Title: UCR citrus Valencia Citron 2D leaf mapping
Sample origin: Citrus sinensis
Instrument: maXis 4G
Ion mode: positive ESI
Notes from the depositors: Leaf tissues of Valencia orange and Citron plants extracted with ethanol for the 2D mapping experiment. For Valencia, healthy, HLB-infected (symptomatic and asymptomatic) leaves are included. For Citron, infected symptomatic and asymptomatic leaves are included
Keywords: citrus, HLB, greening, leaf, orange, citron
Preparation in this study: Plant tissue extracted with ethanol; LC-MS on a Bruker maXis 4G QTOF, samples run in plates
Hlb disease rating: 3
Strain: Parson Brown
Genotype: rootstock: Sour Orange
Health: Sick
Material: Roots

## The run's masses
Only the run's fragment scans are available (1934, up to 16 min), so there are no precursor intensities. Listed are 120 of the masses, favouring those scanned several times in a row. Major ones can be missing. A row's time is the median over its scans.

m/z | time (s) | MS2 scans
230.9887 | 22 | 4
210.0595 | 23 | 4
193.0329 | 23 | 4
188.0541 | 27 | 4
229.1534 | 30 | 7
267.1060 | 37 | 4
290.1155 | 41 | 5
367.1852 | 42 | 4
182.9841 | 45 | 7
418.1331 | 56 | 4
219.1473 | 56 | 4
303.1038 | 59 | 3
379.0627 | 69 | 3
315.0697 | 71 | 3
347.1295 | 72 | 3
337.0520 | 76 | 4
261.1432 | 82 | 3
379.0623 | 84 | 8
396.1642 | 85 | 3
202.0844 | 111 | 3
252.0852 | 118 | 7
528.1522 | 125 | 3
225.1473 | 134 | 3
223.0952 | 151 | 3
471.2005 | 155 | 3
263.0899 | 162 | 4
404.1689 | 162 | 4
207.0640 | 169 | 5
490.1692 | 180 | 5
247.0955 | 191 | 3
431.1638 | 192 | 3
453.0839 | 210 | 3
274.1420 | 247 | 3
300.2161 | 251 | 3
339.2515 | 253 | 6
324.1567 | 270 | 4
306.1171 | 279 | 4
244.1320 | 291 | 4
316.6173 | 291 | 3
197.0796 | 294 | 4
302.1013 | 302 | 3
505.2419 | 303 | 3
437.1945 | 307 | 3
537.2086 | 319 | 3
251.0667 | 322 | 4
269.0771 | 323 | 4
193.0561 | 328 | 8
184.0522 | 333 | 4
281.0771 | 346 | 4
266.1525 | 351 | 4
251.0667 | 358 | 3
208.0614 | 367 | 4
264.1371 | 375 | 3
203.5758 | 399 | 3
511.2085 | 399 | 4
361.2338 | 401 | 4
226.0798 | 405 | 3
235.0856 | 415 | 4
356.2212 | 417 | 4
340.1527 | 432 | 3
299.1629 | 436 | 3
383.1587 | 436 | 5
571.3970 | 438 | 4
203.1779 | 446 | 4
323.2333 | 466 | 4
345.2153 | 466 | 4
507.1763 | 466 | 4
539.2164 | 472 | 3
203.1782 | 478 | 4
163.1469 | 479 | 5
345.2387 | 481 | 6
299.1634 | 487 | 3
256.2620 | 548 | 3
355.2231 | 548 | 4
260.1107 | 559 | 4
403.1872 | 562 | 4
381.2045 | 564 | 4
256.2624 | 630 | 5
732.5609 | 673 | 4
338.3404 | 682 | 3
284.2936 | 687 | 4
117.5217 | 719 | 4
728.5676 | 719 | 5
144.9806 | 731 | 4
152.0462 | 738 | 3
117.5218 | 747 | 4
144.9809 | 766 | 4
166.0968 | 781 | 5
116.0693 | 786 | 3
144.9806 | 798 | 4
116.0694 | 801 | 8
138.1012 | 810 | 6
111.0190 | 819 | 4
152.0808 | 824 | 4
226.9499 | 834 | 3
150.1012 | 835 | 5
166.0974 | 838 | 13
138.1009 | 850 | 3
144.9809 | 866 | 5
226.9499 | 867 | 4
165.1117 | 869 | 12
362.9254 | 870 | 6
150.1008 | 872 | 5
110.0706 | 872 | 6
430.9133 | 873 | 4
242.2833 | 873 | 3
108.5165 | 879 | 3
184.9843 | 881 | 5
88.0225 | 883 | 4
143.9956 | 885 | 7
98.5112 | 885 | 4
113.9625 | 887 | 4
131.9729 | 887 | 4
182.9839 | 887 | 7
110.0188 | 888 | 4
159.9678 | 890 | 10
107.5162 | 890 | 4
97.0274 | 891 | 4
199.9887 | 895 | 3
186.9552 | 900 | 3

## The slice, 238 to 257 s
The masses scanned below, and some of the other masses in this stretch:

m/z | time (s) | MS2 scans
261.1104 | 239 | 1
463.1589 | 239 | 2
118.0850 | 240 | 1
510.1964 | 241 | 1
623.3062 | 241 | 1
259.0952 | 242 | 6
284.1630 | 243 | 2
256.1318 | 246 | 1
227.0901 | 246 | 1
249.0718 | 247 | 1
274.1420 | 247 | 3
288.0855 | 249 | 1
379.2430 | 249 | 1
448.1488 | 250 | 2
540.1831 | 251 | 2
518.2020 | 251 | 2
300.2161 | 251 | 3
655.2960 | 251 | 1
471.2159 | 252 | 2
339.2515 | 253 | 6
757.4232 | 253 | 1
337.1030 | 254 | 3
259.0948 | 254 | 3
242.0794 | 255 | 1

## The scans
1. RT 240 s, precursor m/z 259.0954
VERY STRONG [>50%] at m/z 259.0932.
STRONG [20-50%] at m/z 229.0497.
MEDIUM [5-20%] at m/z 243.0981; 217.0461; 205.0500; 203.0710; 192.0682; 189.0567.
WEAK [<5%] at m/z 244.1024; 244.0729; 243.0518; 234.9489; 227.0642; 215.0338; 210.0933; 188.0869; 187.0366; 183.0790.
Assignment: Composition C15H15O4+; not identified further.

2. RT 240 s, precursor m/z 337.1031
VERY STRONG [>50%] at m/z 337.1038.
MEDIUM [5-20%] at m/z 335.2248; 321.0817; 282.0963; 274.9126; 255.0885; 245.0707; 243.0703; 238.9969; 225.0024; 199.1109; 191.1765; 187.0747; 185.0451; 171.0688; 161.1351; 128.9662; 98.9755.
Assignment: Ion formula probably C18H18NaO5+. A better scan would help confirm this.

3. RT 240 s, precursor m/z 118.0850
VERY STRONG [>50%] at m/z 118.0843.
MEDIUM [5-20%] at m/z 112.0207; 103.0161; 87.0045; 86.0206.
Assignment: Ion formula probably C5H12NO2+. A better scan would help confirm this.

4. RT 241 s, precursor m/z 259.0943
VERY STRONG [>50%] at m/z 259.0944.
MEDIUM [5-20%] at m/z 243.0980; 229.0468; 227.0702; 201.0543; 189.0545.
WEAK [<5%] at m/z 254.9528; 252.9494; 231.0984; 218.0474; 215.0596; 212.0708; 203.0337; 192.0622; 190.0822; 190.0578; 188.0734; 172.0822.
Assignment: Ion C15H15O4+, likely [M+H]+ of C15H14O4; structure open.

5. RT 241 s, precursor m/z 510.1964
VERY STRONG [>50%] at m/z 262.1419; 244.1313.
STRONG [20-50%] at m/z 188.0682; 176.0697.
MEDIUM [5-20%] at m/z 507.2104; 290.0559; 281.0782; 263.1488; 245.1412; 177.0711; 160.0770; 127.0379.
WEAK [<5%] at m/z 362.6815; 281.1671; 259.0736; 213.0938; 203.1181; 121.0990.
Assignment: Ion formula probably C24H32NO11+.
Peaks:
  m/z 127.0379 C6H7O3+
  m/z 176.0697 C10H10NO2+
  m/z 188.0682 C11H10NO2+
  m/z 213.0938 C7H17O7+
  m/z 244.1313 C15H18NO2+
  m/z 245.1412 C15H19NO2+•
  m/z 259.0736 C18H11O2+
  m/z 262.1419 C15H20NO3+
  m/z 263.1488 C12H23O6+

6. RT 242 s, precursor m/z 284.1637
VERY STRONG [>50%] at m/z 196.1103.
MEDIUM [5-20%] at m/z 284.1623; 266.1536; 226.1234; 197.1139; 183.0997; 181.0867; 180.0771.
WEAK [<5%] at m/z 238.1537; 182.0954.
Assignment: Composition C18H22NO2+; not identified further.
Peaks:
  m/z 181.0867 C13H11N+•
  m/z 182.0954 C13H12N+
  m/z 196.1103 C14H14N+
  m/z 266.1536 C18H20NO+
  m/z 284.1623 C18H22NO2+ (precursor)

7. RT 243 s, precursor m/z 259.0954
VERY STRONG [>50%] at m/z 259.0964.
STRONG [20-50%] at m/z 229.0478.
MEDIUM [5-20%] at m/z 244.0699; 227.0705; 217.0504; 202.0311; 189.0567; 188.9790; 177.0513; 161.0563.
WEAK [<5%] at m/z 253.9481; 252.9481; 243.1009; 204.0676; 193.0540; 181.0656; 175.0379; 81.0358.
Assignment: Ion C15H15O4+, likely [M+H]+ of C15H14O4; structure open.

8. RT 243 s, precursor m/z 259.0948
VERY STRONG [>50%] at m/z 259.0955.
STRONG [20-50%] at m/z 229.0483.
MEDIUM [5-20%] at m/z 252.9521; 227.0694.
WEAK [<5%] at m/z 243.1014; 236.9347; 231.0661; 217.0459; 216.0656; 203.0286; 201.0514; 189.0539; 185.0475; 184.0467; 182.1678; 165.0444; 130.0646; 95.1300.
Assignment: Ion C15H15O4+, likely [M+H]+ of C15H14O4; structure open.

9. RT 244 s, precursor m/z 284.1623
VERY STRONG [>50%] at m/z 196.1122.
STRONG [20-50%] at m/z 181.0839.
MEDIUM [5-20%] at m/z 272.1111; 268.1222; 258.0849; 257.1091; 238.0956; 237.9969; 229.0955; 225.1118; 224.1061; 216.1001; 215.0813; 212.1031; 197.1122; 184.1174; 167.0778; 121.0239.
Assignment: Ion C18H22NO2+, likely [M+H]+ of C18H21NO2; structure open.
Peaks:
  m/z 196.1122 C14H14N+
  m/z 216.1001 C13H14NO2+
  m/z 224.1061 C15H14NO+

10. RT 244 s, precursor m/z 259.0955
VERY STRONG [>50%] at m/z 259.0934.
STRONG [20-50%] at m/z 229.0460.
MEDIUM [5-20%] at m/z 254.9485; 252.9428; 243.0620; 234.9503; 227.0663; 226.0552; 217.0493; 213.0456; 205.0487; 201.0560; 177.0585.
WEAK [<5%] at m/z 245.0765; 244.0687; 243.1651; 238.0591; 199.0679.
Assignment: Composition C15H15O4+; not identified further.

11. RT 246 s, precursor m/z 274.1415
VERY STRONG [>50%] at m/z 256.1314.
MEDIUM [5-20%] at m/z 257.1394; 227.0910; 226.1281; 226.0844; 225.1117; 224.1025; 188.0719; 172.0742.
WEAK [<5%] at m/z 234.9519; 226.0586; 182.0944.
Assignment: Ion C16H20NO3+, likely [M+H]+ of C16H19NO3; structure open. Class: Quinolines and derivatives.
Candidates for C16H19NO3 [M+H]+, with the chance of each:
  COc1c(C=CC(C)(C)O)c(=O)n(C)c2ccccc12 45%
  other 55%
Peaks:
  m/z 172.0742 C11H10NO+
  m/z 182.0944 C13H12N+
  m/z 226.0844 C14H12NO2+
  m/z 227.0910 C14H13NO2+•
  m/z 256.1314 C16H18NO2+

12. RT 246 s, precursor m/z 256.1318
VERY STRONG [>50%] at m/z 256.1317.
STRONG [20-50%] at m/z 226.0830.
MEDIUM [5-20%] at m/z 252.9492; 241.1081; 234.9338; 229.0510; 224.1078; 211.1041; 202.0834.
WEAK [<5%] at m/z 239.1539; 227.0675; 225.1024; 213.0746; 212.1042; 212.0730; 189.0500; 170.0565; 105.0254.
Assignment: Ion C16H18NO2+, likely [M+H]+ of C16H17NO2; structure open.

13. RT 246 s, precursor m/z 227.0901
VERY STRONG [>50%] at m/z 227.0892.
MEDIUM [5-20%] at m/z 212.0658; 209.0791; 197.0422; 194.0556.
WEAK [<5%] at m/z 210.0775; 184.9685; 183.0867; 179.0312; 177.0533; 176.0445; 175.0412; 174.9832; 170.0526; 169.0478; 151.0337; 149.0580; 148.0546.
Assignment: Ion C11H15O5+, likely [M+H]+ of C11H14O5; structure open. Class: Organooxygen compounds.
Peaks:
  m/z 149.0580 C9H9O2+
  m/z 169.0478 C8H9O4+
  m/z 176.0445 C10H8O3+•
  m/z 177.0533 C10H9O3+
  m/z 194.0556 C10H10O4+•
  m/z 197.0422 C9H9O5+
  m/z 209.0791 C11H13O4+
  m/z 212.0658 C10H12O5+•
  m/z 227.0892 C11H15O5+ (precursor)

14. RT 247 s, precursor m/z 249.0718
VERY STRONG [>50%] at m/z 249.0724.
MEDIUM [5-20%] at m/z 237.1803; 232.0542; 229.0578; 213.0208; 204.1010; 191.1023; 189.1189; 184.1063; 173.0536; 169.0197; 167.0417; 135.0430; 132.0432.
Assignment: Appears at about the same time as scan 13, and together they fit one molecule, C11H14O5, as [M+H]+ there and [M+Na]+ here. So this ion is probably C11H14NaO5+.

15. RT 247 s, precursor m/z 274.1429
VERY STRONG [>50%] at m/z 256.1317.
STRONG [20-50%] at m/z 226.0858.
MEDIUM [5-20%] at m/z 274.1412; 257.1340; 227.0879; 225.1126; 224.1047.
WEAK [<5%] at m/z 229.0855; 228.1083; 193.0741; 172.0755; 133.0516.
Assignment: Ion C16H20NO3+, likely [M+H]+ of C16H19NO3; structure open. Class: Quinolines and derivatives.
Candidates for C16H19NO3 [M+H]+, with the chance of each:
  COc1c(C=CC(C)(C)O)c(=O)n(C)c2ccccc12 45%
  other 55%
Peaks:
  m/z 172.0755 C11H10NO+
  m/z 224.1047 C15H14NO+
  m/z 226.0858 C14H12NO2+
  m/z 229.0855 C14H13O3+
  m/z 256.1317 C16H18NO2+
  m/z 274.1412 C16H20NO3+ (precursor)

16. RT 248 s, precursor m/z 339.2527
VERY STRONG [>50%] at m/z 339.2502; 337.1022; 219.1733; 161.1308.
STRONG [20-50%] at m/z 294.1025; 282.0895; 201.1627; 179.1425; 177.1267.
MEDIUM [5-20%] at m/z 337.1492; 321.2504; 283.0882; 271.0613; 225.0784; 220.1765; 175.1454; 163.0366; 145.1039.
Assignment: Ion formula probably C20H35O4+. Some main peaks are unassigned, so the spectrum may be mixed.

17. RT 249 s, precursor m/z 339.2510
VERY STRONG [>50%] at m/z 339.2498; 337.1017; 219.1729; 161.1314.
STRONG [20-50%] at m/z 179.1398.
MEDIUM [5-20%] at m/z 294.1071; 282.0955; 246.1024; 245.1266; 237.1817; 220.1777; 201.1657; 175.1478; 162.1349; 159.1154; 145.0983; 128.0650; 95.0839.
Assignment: Composition C20H35O4+; not identified further. A better scan would help confirm this.
Peaks:
  m/z 95.0839 C7H11+
  m/z 159.1154 C12H15+
  m/z 161.1314 C12H17+
  m/z 175.1478 C13H19+
  m/z 219.1729 C15H23O+
  m/z 237.1817 C15H25O2+
  m/z 339.2498 C20H35O4+ (precursor)

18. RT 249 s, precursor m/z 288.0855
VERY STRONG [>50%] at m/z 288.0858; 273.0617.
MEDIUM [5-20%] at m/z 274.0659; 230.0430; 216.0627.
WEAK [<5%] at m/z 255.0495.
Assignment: Ion C15H14NO5+, likely [M+H]+ of C15H13NO5; structure open.
Peaks:
  m/z 216.0627 C12H10NO3+
  m/z 230.0430 C12H8NO4+
  m/z 273.0617 C14H11NO5+•
  m/z 288.0858 C15H14NO5+ (precursor)

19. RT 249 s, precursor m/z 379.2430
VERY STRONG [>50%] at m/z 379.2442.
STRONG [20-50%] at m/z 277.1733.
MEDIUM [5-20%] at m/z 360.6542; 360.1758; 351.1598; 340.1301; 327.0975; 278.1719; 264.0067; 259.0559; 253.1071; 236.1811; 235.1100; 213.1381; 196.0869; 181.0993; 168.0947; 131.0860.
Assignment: Ion formula probably C20H36NaO5+. A better scan would help confirm this.

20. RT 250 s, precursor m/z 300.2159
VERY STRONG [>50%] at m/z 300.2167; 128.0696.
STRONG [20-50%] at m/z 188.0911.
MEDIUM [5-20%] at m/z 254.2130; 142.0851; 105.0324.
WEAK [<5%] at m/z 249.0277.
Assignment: Ion C16H30NO4+, likely [M+H]+ of C16H29NO4; structure open. Class: Carboxylic acids and derivatives.
Candidates for C16H29NO4 [M+H]+, with the chance of each:
  4-(2-ethylhexoxy)-4-oxo-2-pyrrolidin-1-ylbutanoic acid, CCCCC(CC)COC(=O)CC(C(=O)O)N1CCCC1 22%
  CCCCC(CC)COC(=O)CCN1CCCC1C(=O)O (in silico) 8%
  other 70%
Peaks:
  m/z 105.0324 C7H5O+
  m/z 128.0696 C6H10NO2+
  m/z 142.0851 C7H12NO2+
  m/z 188.0911 C8H14NO4+
  m/z 300.2167 C16H30NO4+ (precursor)

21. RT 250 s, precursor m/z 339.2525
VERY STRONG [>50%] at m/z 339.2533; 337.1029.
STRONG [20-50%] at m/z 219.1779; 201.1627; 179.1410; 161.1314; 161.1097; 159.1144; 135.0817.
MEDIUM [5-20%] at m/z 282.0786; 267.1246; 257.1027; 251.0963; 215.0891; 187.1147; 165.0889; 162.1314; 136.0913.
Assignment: Composition C20H35O4+; not identified further. A better scan would help confirm this. Some main peaks are unassigned, so the spectrum may be mixed.

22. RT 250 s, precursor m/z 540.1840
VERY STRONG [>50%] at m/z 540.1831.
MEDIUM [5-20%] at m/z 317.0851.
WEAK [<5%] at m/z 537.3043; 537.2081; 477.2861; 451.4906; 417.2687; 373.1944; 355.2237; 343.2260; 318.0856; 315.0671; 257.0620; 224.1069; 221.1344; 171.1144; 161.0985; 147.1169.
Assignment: Small ions: 147.1169 C11H15+. No formula scored well. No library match.

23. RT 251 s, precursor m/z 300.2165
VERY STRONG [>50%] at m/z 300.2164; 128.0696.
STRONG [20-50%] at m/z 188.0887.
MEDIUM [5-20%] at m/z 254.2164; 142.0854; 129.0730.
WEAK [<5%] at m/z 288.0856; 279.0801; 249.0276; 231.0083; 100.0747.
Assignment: Ion C16H30NO4+, likely [M+H]+ of C16H29NO4; structure open. A better scan would help confirm this.
Candidates for C16H29NO4 [M+H]+, with the chance of each:
  4-(2-ethylhexoxy)-4-oxo-2-pyrrolidin-1-ylbutanoic acid, CCCCC(CC)COC(=O)CC(C(=O)O)N1CCCC1 7%
  4-octan-3-yloxy-4-oxo-3-pyrrolidin-1-ylbutanoic acid, CCCCCC(CC)OC(=O)C(CC(=O)O)N1CCCC1 6%
  other 87%
Peaks:
  m/z 100.0747 C5H10NO+
  m/z 128.0696 C6H10NO2+
  m/z 142.0854 C7H12NO2+
  m/z 300.2164 C16H30NO4+ (precursor)

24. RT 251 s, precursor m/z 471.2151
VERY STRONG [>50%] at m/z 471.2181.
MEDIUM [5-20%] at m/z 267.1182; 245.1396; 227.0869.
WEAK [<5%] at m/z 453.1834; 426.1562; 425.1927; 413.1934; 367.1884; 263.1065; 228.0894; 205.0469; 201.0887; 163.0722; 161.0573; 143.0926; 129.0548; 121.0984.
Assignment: Ion formula probably C21H36NaO10+. A better scan would help confirm this.
Peaks:
  m/z 129.0548 C6H9O3+
  m/z 161.0573 C8H10NaO2+
  m/z 163.0722 C8H12NaO2+
  m/z 227.0869 C9H16NaO5+
  m/z 263.1065 C9H20NaO7+
  m/z 267.1182 C12H20NaO5+
  m/z 471.2181 C21H36NaO10+ (precursor)

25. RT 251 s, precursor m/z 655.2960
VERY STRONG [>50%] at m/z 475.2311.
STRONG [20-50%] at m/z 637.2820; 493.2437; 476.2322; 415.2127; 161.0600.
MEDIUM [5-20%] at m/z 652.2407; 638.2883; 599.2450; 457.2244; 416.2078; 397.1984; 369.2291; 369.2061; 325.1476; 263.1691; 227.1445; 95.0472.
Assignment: Ion formula probably C32H47O14+. A better scan would help confirm this.
Peaks:
  m/z 325.1476 C13H25O9+
  m/z 369.2061 C23H29O4+
  m/z 397.1984 C24H29O5+
  m/z 415.2127 C17H35O11+
  m/z 457.2244 C19H37O12+
  m/z 475.2311 C26H35O8+
  m/z 637.2820 C32H45O13+
  m/z 638.2883 C32H46O13+•

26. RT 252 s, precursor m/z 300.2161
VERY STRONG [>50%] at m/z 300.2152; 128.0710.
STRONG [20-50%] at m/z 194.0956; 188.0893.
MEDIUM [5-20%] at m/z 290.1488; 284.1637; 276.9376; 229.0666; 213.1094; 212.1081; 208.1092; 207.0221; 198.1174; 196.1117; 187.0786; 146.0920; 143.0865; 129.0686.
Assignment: Ion formula probably C16H30NO4+. A better scan would help confirm this.

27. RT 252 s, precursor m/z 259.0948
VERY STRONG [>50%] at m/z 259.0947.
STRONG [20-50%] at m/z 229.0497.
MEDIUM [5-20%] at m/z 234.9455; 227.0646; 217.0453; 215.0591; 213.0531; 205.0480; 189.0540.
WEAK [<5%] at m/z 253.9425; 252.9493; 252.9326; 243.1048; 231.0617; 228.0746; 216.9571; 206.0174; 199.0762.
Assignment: Ion C15H15O4+, likely [M+H]+ of C15H14O4; structure open.

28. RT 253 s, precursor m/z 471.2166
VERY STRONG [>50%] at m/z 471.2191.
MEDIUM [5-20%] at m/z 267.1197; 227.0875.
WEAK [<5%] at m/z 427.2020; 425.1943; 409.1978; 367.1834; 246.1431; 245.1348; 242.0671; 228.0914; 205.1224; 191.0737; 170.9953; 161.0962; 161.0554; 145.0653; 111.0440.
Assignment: Ion formula probably C21H36NaO10+. A better scan would help confirm this.
Peaks:
  m/z 111.0440 C6H7O2+
  m/z 161.0554 C8H10NaO2+
  m/z 161.0962 C11H13O+
  m/z 205.1224 C13H17O2+
  m/z 227.0875 C9H16NaO5+
  m/z 245.1348 C10H22NaO5+
  m/z 471.2191 C21H36NaO10+ (precursor)

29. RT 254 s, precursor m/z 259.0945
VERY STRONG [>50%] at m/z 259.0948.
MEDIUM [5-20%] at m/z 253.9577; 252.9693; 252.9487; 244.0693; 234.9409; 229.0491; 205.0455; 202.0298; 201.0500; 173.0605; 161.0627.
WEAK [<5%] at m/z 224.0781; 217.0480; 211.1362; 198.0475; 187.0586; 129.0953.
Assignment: Ion formula probably C15H15O4+.

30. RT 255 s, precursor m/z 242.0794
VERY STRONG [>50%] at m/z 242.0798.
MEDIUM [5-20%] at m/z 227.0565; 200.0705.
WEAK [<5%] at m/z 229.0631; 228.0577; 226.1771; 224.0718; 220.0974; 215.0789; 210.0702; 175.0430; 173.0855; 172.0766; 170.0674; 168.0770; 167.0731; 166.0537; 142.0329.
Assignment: Composition C14H12NO3+; not identified further. A better scan would help confirm this.
Peaks:
  m/z 167.0731 C12H9N+•
  m/z 200.0705 C12H10NO2+
  m/z 227.0565 C13H9NO3+•
  m/z 242.0798 C14H12NO3+ (precursor)

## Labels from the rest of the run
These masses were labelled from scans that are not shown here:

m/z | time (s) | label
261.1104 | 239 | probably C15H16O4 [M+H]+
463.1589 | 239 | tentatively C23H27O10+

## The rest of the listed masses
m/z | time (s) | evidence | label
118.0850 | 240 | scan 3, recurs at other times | tentatively C5H12NO2+ (perhaps background, or a peak's tail)
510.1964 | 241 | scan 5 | tentatively C24H32NO11+
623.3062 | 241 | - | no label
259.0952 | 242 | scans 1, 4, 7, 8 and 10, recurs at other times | probably C15H14O4 [M+H]+ (perhaps background, or a peak's tail)
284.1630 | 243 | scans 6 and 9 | probably C18H21NO2 [M+H]+
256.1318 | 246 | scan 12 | probably C16H17NO2 [M+H]+
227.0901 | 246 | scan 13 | probably C11H14O5 [M+H]+
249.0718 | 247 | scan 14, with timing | probably [M+Na]+ of the molecule that gives 227.0901 (C11H14O5)
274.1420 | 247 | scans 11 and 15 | probably C16H19NO3 [M+H]+
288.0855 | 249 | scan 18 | probably C15H13NO5 [M+H]+
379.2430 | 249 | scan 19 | tentatively C20H36NaO5+
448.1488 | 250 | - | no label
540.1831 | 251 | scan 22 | no label
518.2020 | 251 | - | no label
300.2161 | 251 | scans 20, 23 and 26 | probably C16H29NO4 [M+H]+
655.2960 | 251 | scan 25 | tentatively C32H47O14+
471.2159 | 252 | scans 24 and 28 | tentatively C21H36NaO10+
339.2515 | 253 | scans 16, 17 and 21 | tentatively C20H35O4+ (the spectrum may be mixed)
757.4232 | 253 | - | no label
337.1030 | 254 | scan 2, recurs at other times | tentatively C18H18NaO5+ (perhaps background, or a peak's tail)
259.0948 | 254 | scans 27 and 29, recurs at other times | probably C15H14O4 [M+H]+ (perhaps background, or a peak's tail)
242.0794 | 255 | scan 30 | probably C14H12NO3+

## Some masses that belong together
- At 246 s, 2 masses probably come from one molecule, C11H14O5: 227.0901 [M+H]+ and 249.0718 [M+Na]+.